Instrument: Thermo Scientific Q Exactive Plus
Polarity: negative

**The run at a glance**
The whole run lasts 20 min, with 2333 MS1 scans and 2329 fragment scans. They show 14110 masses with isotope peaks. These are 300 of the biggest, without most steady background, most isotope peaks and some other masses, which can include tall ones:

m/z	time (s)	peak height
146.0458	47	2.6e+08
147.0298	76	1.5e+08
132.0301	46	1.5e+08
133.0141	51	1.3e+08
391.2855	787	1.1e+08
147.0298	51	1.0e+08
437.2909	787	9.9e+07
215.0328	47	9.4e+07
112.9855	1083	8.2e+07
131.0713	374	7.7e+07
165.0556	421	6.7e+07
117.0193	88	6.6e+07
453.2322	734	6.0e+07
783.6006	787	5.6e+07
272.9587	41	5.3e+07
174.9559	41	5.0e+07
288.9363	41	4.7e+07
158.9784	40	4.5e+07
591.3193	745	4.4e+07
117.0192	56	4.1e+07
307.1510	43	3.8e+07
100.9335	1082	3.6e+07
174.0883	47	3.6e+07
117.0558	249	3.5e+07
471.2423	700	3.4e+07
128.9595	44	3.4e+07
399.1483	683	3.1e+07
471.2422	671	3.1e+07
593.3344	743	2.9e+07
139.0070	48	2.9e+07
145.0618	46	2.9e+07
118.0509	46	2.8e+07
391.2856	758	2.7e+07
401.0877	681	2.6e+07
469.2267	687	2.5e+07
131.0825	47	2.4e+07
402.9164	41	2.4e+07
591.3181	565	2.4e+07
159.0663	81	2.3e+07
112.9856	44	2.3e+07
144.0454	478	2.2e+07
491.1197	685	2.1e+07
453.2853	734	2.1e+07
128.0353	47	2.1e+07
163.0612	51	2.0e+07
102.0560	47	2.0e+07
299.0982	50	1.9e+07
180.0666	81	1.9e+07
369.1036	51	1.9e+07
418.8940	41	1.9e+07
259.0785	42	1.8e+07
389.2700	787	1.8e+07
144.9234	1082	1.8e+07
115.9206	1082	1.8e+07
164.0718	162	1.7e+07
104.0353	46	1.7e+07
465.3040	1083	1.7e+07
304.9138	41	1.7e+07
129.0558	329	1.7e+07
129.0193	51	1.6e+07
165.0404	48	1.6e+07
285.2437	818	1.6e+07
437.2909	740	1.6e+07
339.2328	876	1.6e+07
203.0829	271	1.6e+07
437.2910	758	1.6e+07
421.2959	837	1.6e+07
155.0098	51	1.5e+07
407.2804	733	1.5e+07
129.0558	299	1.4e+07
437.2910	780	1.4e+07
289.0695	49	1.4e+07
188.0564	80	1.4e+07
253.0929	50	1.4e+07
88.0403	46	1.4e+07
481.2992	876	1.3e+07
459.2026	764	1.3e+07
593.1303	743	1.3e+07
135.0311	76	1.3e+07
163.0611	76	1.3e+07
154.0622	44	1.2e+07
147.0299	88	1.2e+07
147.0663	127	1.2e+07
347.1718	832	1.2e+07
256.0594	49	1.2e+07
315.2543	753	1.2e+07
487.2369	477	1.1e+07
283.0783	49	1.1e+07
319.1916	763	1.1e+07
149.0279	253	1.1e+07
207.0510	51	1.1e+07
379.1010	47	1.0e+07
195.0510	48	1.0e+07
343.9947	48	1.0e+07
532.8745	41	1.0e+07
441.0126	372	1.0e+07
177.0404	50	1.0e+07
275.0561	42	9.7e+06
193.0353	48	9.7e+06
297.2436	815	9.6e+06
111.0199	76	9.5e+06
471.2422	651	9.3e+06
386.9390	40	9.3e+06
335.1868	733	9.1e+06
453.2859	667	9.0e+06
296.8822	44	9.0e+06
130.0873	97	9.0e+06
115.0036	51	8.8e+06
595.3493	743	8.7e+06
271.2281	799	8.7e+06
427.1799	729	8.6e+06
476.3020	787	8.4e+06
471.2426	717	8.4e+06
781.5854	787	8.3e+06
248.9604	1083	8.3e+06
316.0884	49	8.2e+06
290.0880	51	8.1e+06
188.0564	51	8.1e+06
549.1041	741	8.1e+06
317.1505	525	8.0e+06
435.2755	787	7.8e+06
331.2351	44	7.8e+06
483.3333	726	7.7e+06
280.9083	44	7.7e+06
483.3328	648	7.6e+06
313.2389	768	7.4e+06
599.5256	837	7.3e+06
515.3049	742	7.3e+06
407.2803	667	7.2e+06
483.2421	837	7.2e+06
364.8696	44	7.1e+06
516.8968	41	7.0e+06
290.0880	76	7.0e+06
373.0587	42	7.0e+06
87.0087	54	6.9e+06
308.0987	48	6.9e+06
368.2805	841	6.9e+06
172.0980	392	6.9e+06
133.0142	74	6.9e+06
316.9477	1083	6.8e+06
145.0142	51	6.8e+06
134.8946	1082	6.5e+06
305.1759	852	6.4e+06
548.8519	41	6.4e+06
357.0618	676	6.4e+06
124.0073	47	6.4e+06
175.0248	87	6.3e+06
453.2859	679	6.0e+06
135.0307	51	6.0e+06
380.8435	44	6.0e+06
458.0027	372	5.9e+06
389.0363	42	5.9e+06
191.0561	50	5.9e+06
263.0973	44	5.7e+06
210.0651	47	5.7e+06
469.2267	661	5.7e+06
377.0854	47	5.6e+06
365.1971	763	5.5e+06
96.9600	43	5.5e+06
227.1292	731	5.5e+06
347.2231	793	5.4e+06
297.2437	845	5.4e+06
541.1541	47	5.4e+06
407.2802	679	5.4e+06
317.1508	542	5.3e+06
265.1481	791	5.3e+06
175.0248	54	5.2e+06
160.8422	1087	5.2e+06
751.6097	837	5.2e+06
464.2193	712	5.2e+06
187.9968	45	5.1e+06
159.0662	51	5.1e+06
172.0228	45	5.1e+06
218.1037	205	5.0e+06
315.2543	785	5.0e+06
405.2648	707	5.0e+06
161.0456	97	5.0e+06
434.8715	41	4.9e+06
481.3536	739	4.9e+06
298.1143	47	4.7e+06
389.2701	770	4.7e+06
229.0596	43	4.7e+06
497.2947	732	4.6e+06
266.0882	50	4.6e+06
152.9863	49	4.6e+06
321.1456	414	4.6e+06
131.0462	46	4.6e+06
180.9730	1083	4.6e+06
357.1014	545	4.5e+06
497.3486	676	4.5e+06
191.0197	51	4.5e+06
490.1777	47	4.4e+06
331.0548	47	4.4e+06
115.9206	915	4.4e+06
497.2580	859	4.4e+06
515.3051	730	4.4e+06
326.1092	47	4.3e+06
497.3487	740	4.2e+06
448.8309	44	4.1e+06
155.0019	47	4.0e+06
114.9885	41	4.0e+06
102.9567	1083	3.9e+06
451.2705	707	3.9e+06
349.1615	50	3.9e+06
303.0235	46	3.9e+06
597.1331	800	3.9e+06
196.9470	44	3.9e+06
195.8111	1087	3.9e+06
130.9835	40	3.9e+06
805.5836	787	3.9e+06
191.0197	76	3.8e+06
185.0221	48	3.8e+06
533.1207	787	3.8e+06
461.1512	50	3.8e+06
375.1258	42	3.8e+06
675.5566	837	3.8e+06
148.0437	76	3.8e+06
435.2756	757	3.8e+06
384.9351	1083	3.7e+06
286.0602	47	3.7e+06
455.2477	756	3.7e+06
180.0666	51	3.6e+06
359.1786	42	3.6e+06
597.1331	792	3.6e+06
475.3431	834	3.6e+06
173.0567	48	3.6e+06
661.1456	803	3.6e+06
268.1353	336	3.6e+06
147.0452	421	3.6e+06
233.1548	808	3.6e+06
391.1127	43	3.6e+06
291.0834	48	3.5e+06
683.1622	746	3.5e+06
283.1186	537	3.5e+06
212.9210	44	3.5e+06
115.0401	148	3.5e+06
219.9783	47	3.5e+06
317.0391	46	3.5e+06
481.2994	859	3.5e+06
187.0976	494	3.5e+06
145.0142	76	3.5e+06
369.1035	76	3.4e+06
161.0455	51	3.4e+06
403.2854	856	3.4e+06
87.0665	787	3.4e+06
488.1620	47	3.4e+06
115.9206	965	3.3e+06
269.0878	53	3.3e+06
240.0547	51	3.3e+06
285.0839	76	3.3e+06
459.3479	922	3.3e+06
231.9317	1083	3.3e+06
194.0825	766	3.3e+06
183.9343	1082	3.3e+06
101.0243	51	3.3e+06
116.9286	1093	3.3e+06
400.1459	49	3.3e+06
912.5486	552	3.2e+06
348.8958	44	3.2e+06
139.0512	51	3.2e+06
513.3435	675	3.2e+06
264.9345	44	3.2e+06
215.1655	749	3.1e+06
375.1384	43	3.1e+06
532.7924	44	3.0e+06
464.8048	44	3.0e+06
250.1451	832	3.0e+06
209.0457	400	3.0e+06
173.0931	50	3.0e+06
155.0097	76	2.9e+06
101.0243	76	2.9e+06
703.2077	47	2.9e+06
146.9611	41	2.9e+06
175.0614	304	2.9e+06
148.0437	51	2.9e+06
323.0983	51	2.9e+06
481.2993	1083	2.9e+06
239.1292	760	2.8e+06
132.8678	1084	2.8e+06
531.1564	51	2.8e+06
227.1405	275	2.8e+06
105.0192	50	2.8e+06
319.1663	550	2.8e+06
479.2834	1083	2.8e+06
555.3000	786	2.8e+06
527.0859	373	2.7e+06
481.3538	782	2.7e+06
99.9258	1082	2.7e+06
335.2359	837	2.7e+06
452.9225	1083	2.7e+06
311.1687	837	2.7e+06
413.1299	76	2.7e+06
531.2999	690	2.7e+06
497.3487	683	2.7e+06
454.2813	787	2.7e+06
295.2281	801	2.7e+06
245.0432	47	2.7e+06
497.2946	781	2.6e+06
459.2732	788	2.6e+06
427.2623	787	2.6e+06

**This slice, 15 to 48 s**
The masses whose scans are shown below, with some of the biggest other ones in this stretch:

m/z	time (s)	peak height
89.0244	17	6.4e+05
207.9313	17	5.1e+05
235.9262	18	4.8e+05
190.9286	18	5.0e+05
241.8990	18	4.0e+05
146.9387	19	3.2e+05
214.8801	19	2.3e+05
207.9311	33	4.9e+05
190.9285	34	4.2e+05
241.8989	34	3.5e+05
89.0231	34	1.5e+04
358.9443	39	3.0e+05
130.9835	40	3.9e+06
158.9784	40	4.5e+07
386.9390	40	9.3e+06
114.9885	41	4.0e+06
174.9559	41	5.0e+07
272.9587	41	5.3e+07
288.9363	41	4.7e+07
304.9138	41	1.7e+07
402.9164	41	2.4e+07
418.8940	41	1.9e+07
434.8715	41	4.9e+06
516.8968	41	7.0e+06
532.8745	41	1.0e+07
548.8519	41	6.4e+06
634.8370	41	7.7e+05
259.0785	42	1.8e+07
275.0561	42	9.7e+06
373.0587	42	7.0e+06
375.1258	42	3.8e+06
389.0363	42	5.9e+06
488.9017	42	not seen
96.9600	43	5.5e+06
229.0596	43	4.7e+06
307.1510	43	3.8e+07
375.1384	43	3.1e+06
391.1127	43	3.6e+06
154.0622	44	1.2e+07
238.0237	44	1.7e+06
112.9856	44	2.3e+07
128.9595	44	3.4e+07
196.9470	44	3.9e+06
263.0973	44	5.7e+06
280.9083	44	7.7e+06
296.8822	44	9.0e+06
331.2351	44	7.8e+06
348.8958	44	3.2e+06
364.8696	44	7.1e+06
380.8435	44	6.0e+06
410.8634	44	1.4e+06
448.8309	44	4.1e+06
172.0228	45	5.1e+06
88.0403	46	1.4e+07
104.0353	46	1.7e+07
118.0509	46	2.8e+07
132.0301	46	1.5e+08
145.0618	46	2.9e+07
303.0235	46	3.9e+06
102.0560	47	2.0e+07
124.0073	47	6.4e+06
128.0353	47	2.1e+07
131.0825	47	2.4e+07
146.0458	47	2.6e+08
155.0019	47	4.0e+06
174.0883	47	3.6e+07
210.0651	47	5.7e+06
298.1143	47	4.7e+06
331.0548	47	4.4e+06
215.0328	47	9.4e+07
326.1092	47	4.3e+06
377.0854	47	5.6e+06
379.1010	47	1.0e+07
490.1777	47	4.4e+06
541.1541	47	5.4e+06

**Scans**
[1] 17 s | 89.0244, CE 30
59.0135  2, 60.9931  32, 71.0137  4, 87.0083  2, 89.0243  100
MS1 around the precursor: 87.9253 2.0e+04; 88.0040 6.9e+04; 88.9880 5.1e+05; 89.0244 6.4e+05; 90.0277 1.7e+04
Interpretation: Likely Dihydroxyacetone, O=C(CO)CO or a close isomer (C3H6O3, [M-H]-). Estimated probability 0.72.
Fragment ions:
  59.0135: C2H3O2- loss of CH2O
  60.9931: CHO3- loss of C2H4
  71.0137: C3H3O2- loss of H2O
  89.0243: C3H5O3- (precursor)
Chance of each structure for C3H6O3 [M-H]-:
  Dihydroxyacetone, O=C(CO)CO 0.26
  Lactic acid, CC(O)C(=O)O 0.15
  3-hydroxypropionic acid, O=C(O)CCO 0.07
  none of these 0.52

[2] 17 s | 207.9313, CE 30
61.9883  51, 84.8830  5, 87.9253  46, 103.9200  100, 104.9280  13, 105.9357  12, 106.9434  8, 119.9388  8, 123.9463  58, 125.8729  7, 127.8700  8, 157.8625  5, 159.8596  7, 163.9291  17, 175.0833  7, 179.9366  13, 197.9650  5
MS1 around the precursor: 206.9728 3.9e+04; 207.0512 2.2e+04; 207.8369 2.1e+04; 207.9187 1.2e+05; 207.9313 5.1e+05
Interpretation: Likely inorganic or metal-containing ion. Estimated probability 0.80.

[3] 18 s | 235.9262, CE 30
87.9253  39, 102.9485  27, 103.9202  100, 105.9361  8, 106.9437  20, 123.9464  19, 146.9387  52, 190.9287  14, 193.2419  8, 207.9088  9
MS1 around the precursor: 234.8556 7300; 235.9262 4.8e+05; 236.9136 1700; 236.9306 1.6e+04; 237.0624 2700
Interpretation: Likely inorganic or metal-containing ion. Estimated probability 0.80.

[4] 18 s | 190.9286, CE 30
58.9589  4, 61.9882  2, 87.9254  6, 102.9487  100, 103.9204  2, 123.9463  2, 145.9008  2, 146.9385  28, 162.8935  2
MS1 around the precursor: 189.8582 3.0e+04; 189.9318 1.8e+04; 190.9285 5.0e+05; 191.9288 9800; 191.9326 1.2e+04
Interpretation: Likely inorganic or metal-containing ion. Estimated probability 0.80.

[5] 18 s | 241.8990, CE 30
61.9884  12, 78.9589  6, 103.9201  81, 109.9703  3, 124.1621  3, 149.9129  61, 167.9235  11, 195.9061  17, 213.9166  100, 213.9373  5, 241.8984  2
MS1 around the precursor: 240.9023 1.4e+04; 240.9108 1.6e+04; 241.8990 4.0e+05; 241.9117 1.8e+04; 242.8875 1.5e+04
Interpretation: Likely inorganic or metal-containing ion. Estimated probability 0.80.

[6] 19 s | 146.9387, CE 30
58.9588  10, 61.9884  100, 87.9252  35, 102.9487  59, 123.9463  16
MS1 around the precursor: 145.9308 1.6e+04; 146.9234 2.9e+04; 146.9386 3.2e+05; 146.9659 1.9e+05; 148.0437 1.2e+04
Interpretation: Likely inorganic or metal-containing ion. Estimated probability 0.80.

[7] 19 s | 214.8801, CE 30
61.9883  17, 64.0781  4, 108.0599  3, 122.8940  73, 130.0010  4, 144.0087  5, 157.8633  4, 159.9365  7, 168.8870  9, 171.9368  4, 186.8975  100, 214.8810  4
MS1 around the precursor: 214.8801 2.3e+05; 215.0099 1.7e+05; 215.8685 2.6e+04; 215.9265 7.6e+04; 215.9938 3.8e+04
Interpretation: Likely inorganic or metal-containing ion. Estimated probability 0.80.

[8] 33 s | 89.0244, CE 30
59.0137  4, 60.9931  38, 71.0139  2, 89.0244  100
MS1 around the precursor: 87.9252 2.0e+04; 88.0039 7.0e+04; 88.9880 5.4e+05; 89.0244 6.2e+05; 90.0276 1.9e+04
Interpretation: Likely Dihydroxyacetone, O=C(CO)CO or a close isomer (C3H6O3, [M-H]-). Estimated probability 0.72.
Fragment ions:
  59.0137: C2H3O2- loss of CH2O
  60.9931: CHO3- loss of C2H4
  71.0139: C3H3O2- loss of H2O
  89.0244: C3H5O3- (precursor)
Chance of each structure for C3H6O3 [M-H]-:
  Dihydroxyacetone, O=C(CO)CO 0.26
  Lactic acid, CC(O)C(=O)O 0.15
  3-hydroxypropionic acid, O=C(O)CCO 0.07
  none of these 0.52

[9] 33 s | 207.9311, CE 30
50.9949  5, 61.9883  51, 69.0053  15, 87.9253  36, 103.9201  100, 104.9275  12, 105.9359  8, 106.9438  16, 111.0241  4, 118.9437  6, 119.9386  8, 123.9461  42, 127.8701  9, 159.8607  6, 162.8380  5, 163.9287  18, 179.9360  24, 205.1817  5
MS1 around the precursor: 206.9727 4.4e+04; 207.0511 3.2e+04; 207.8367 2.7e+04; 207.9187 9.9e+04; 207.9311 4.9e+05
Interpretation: Likely inorganic or metal-containing ion. Estimated probability 0.80.

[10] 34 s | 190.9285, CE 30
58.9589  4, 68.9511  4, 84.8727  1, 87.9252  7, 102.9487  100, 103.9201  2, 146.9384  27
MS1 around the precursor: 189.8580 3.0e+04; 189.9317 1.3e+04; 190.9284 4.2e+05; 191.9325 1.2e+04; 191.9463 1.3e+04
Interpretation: Likely inorganic or metal-containing ion. Estimated probability 0.80.

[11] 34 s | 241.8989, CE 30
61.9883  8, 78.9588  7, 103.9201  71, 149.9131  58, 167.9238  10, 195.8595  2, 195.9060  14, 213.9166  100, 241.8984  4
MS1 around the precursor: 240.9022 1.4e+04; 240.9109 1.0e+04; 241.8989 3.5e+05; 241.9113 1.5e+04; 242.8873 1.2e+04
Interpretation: Likely inorganic or metal-containing ion. Estimated probability 0.80.

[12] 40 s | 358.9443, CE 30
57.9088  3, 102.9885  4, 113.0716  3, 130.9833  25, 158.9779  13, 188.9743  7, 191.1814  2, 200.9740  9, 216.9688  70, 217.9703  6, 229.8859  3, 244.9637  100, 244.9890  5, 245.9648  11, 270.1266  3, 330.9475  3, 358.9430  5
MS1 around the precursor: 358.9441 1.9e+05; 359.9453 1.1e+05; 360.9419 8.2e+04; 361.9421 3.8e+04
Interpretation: Likely inorganic or metal-containing ion. Estimated probability 0.80.

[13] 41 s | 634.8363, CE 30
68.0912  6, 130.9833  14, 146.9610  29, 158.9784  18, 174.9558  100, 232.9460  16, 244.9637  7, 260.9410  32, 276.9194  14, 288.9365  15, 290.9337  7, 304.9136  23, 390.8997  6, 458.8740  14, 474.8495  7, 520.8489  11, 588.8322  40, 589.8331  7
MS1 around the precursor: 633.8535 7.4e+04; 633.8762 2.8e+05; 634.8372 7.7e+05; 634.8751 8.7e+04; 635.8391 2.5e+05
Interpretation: Likely inorganic or metal-containing ion. Estimated probability 0.80.

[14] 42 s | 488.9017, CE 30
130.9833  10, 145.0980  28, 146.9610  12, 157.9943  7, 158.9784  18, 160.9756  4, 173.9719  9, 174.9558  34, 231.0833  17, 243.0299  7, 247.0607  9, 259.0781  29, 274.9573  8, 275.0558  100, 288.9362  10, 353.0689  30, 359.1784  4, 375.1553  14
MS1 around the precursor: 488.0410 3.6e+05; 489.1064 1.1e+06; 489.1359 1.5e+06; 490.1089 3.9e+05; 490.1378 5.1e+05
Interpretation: Likely inorganic or metal-containing ion. A better scan would help confirm this. Estimated probability 0.66.

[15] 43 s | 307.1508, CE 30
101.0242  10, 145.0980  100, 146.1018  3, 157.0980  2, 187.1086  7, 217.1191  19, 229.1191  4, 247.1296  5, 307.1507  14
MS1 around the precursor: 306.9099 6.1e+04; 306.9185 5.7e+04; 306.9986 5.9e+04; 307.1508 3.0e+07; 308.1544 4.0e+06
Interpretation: Composition C12H23N2O7-; not identified further. Estimated probability 1.00.
Fragment ions:
  101.0242: C4H5O3-
  145.0980: C6H13N2O2- loss of C6H10O5
  187.1086: C8H15N2O3- loss of C4H8O4
  217.1191: C9H17N2O4- loss of C3H6O3
  247.1296: C10H19N2O5- loss of C2H4O2
  307.1507: C12H23N2O7- (precursor)

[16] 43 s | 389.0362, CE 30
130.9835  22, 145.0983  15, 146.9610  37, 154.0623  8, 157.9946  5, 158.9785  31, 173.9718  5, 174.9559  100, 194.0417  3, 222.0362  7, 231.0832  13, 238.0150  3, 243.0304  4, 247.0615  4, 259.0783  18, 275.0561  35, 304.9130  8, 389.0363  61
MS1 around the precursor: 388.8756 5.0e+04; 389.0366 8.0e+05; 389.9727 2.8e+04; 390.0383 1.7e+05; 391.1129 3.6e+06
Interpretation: Not annotated.

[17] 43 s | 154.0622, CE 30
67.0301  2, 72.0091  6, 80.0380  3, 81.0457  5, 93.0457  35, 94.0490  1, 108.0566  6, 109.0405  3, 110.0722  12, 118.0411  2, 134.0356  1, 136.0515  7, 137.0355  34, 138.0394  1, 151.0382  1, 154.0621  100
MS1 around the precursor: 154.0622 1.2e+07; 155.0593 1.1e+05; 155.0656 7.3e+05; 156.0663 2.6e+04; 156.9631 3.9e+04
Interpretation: Level 2: histidine | C6H9N3O2 | [M-H]- | NC(Cc1c[nH]cn1)C(=O)O.
Fragment ions:
  67.0301: C3H3N2- loss of C3H5NO2
  72.0091: C2H2NO2- loss of C4H6N2
  81.0457: C4H5N2- loss of C2H3NO2
  93.0457: C5H5N2- loss of CH3NO2
  108.0566: C5H6N3- loss of CH2O2
  109.0405: C5H5N2O- loss of CH3NO
  110.0722: C5H8N3- loss of CO2
  118.0411: C6H4N3- loss of 2 H2O
  136.0515: C6H6N3O- loss of H2O
  137.0355: C6H5N2O2- loss of NH3
  154.0621: C6H8N3O2- (precursor)

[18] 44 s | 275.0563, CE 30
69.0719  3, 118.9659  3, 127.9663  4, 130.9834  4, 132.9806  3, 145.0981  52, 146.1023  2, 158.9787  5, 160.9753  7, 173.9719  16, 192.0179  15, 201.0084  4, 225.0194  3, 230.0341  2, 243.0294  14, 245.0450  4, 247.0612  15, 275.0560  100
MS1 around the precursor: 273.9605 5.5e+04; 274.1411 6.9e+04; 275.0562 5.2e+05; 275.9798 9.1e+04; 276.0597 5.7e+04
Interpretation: Precursor loses CO to 247.0612, CH4O to 243.0294.

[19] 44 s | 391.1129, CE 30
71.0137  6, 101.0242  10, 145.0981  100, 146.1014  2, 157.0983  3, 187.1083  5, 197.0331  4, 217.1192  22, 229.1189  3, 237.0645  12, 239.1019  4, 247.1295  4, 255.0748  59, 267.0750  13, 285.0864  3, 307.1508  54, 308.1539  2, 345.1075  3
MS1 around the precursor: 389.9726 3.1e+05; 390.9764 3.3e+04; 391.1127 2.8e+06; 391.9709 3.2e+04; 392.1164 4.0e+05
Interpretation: No confident match or formula.

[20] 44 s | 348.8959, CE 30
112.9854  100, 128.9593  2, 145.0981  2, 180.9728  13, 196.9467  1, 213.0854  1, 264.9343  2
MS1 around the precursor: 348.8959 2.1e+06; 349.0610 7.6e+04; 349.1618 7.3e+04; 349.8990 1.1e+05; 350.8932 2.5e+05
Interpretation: Reads as salt cluster ion (C5H3O8F3NaK2-). Estimated probability 0.91.

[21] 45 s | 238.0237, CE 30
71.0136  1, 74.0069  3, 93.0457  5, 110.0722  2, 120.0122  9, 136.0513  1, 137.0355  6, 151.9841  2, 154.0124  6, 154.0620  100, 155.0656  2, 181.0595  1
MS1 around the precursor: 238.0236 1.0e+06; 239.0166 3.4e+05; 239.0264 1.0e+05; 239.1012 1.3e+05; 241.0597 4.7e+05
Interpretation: Tentative formulas, best first: C6H9ClN3O5- 0.15.

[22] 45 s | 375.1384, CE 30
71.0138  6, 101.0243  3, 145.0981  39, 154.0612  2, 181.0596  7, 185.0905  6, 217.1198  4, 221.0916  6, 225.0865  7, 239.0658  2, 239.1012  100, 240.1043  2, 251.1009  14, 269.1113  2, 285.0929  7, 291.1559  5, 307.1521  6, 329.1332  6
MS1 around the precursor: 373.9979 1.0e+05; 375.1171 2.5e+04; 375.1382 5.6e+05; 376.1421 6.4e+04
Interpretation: Tentative composition C13H24N2NaO9-. This ion alone may not settle the call. Estimated probability 0.86.
Fragment ions:
  71.0138: C3H3O2-
  145.0981: C6H13N2O2-
  181.0596: C6H10N2NaO3- loss of C7H14O6
  185.0905: C6H14N2NaO3- loss of C7H10O6
  239.1012: C9H16N2NaO4- loss of C4H8O5
  251.1009: C10H16N2NaO4- loss of C3H8O5
  285.0929: C8H17N2O9- loss of C5H7Na
  291.1559: C12H23N2O6- loss of CHNaO3
  329.1332: C12H22N2NaO7- loss of CH2O2

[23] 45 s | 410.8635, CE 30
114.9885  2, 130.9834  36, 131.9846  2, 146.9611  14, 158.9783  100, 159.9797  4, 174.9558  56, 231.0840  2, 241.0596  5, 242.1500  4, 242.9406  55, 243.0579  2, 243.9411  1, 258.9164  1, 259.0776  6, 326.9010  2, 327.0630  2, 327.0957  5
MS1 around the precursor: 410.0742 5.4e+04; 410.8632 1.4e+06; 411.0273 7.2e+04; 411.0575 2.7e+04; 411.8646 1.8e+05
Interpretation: Likely inorganic or metal-containing ion. Estimated probability 0.80.

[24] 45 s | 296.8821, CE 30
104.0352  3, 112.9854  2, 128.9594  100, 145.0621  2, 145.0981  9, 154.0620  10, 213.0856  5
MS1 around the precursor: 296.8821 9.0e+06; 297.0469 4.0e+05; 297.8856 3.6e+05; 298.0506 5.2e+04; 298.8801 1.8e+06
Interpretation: No annotation.

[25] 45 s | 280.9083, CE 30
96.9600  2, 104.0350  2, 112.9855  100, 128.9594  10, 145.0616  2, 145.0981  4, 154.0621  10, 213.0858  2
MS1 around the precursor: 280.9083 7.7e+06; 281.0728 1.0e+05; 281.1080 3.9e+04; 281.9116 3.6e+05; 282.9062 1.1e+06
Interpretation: Reads as salt cluster ion (C4H4O8NaK2-). Estimated probability 0.94.

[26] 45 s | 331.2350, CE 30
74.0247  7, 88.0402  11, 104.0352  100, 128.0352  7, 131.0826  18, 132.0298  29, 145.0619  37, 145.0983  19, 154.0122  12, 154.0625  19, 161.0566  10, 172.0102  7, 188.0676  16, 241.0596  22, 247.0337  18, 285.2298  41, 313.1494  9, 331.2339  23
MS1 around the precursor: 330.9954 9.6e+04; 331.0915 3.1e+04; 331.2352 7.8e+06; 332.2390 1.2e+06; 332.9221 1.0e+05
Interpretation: Tentative composition C15H31N4O4-. Estimated probability 0.58.
Fragment ions:
  74.0247: C2H4NO2-
  88.0402: C3H6NO2-
  104.0352: C3H6NO3-
  128.0352: C5H6NO3-
  131.0826: C5H11N2O2-
  132.0298: C4H6NO4- loss of C11H25N3
  145.0619: C5H9N2O3- loss of C10H22N2O
  145.0983: C6H13N2O2- loss of C9H18N2O2
  154.0625: C6H8N3O2-
  161.0566: C5H9N2O4- loss of C10H22N2
  188.0676: C6H10N3O4- loss of C9H21N
  285.2298: C14H29N4O2- loss of CH2O2
  331.2339: C15H31N4O4- (precursor)

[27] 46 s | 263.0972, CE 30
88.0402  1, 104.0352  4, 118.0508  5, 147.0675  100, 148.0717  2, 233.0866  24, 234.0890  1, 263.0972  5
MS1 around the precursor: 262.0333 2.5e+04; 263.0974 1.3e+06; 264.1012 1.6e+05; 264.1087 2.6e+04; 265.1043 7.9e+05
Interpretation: Ion C12H15N4OS-, likely [M-H]- of C12H16N4OS; structure open. Estimated probability 0.97.
Fragment ions:
  147.0675: C7H7N4- loss of C5H8OS
  233.0866: C11H13N4S- loss of CH2O
  263.0972: C12H15N4OS- (precursor)

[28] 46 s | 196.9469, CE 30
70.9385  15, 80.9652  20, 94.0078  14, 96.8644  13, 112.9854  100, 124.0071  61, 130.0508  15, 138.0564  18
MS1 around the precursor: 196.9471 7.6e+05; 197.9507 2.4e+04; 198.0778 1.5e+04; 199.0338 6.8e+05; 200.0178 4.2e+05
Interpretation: Reads as salt cluster ion (C3H3O6NaK-). A better scan would help confirm this. Estimated probability 0.95.

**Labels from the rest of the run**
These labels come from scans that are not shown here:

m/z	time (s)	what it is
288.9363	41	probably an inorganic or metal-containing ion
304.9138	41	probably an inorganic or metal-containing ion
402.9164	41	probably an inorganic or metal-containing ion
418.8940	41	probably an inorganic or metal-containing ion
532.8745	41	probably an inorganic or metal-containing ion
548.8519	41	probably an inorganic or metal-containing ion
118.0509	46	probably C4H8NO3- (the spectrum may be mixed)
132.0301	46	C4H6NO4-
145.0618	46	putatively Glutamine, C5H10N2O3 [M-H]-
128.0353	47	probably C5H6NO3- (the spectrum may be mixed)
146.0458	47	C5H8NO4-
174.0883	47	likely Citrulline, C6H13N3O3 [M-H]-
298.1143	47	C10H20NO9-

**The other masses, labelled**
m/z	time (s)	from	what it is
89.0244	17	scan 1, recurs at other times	likely Dihydroxyacetone or an isomer, C3H6O3 [M-H]- (perhaps background, or a peak's tail)
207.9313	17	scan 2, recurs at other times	probably an inorganic or metal-containing ion (perhaps background, or a peak's tail)
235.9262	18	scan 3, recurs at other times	probably an inorganic or metal-containing ion (perhaps background, or a peak's tail)
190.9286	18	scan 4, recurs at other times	probably an inorganic or metal-containing ion (perhaps background, or a peak's tail)
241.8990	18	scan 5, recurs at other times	probably an inorganic or metal-containing ion (perhaps background, or a peak's tail)
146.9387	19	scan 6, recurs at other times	probably an inorganic or metal-containing ion (perhaps background, or a peak's tail)
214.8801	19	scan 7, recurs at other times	probably an inorganic or metal-containing ion (perhaps background, or a peak's tail)
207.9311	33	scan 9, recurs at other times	probably an inorganic or metal-containing ion (perhaps background, or a peak's tail)
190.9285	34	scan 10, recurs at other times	probably an inorganic or metal-containing ion (perhaps background, or a peak's tail)
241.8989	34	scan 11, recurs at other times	probably an inorganic or metal-containing ion (perhaps background, or a peak's tail)
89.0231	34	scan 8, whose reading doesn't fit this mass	not assigned
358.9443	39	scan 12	probably an inorganic or metal-containing ion
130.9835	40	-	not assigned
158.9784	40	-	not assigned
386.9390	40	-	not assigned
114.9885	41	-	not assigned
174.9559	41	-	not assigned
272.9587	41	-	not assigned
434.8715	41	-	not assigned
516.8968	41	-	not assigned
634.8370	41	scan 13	probably an inorganic or metal-containing ion
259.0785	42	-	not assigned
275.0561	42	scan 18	not assigned
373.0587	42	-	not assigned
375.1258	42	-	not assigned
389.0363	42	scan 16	not assigned
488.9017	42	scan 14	probably an inorganic or metal-containing ion (not in the survey scan, so doubtful)
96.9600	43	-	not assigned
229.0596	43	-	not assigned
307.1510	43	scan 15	C12H23N2O7-
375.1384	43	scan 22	tentatively C13H24N2NaO9-
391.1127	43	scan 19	not assigned
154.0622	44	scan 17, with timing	putatively histidine, C6H9N3O2 [M-H]-, though it may just be an in-source fragment of the molecule that gives 331.2351 (tentatively C15H31N4O4-)
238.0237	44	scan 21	not assigned
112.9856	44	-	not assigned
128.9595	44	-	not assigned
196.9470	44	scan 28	probably a salt cluster ion
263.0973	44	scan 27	probably C12H16N4OS [M-H]-
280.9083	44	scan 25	probably a salt cluster ion
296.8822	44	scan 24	not assigned
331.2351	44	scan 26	tentatively C15H31N4O4-
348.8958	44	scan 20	probably a salt cluster ion
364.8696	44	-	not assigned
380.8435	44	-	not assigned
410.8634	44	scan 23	probably an inorganic or metal-containing ion
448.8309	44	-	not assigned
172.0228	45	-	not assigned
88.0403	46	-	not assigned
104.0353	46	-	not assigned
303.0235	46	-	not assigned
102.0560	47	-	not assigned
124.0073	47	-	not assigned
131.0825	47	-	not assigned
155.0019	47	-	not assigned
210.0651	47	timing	probably [M+Cl]- of the molecule that gives 174.0883 (likely Citrulline)
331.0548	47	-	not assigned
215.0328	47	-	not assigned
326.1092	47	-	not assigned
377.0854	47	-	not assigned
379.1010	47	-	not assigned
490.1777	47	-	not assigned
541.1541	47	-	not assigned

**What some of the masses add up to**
- At 47 s, 2 masses probably come from one molecule, likely Citrulline (C6H13N3O3): 174.0883 [M-H]- and 210.0651 [M+Cl]-.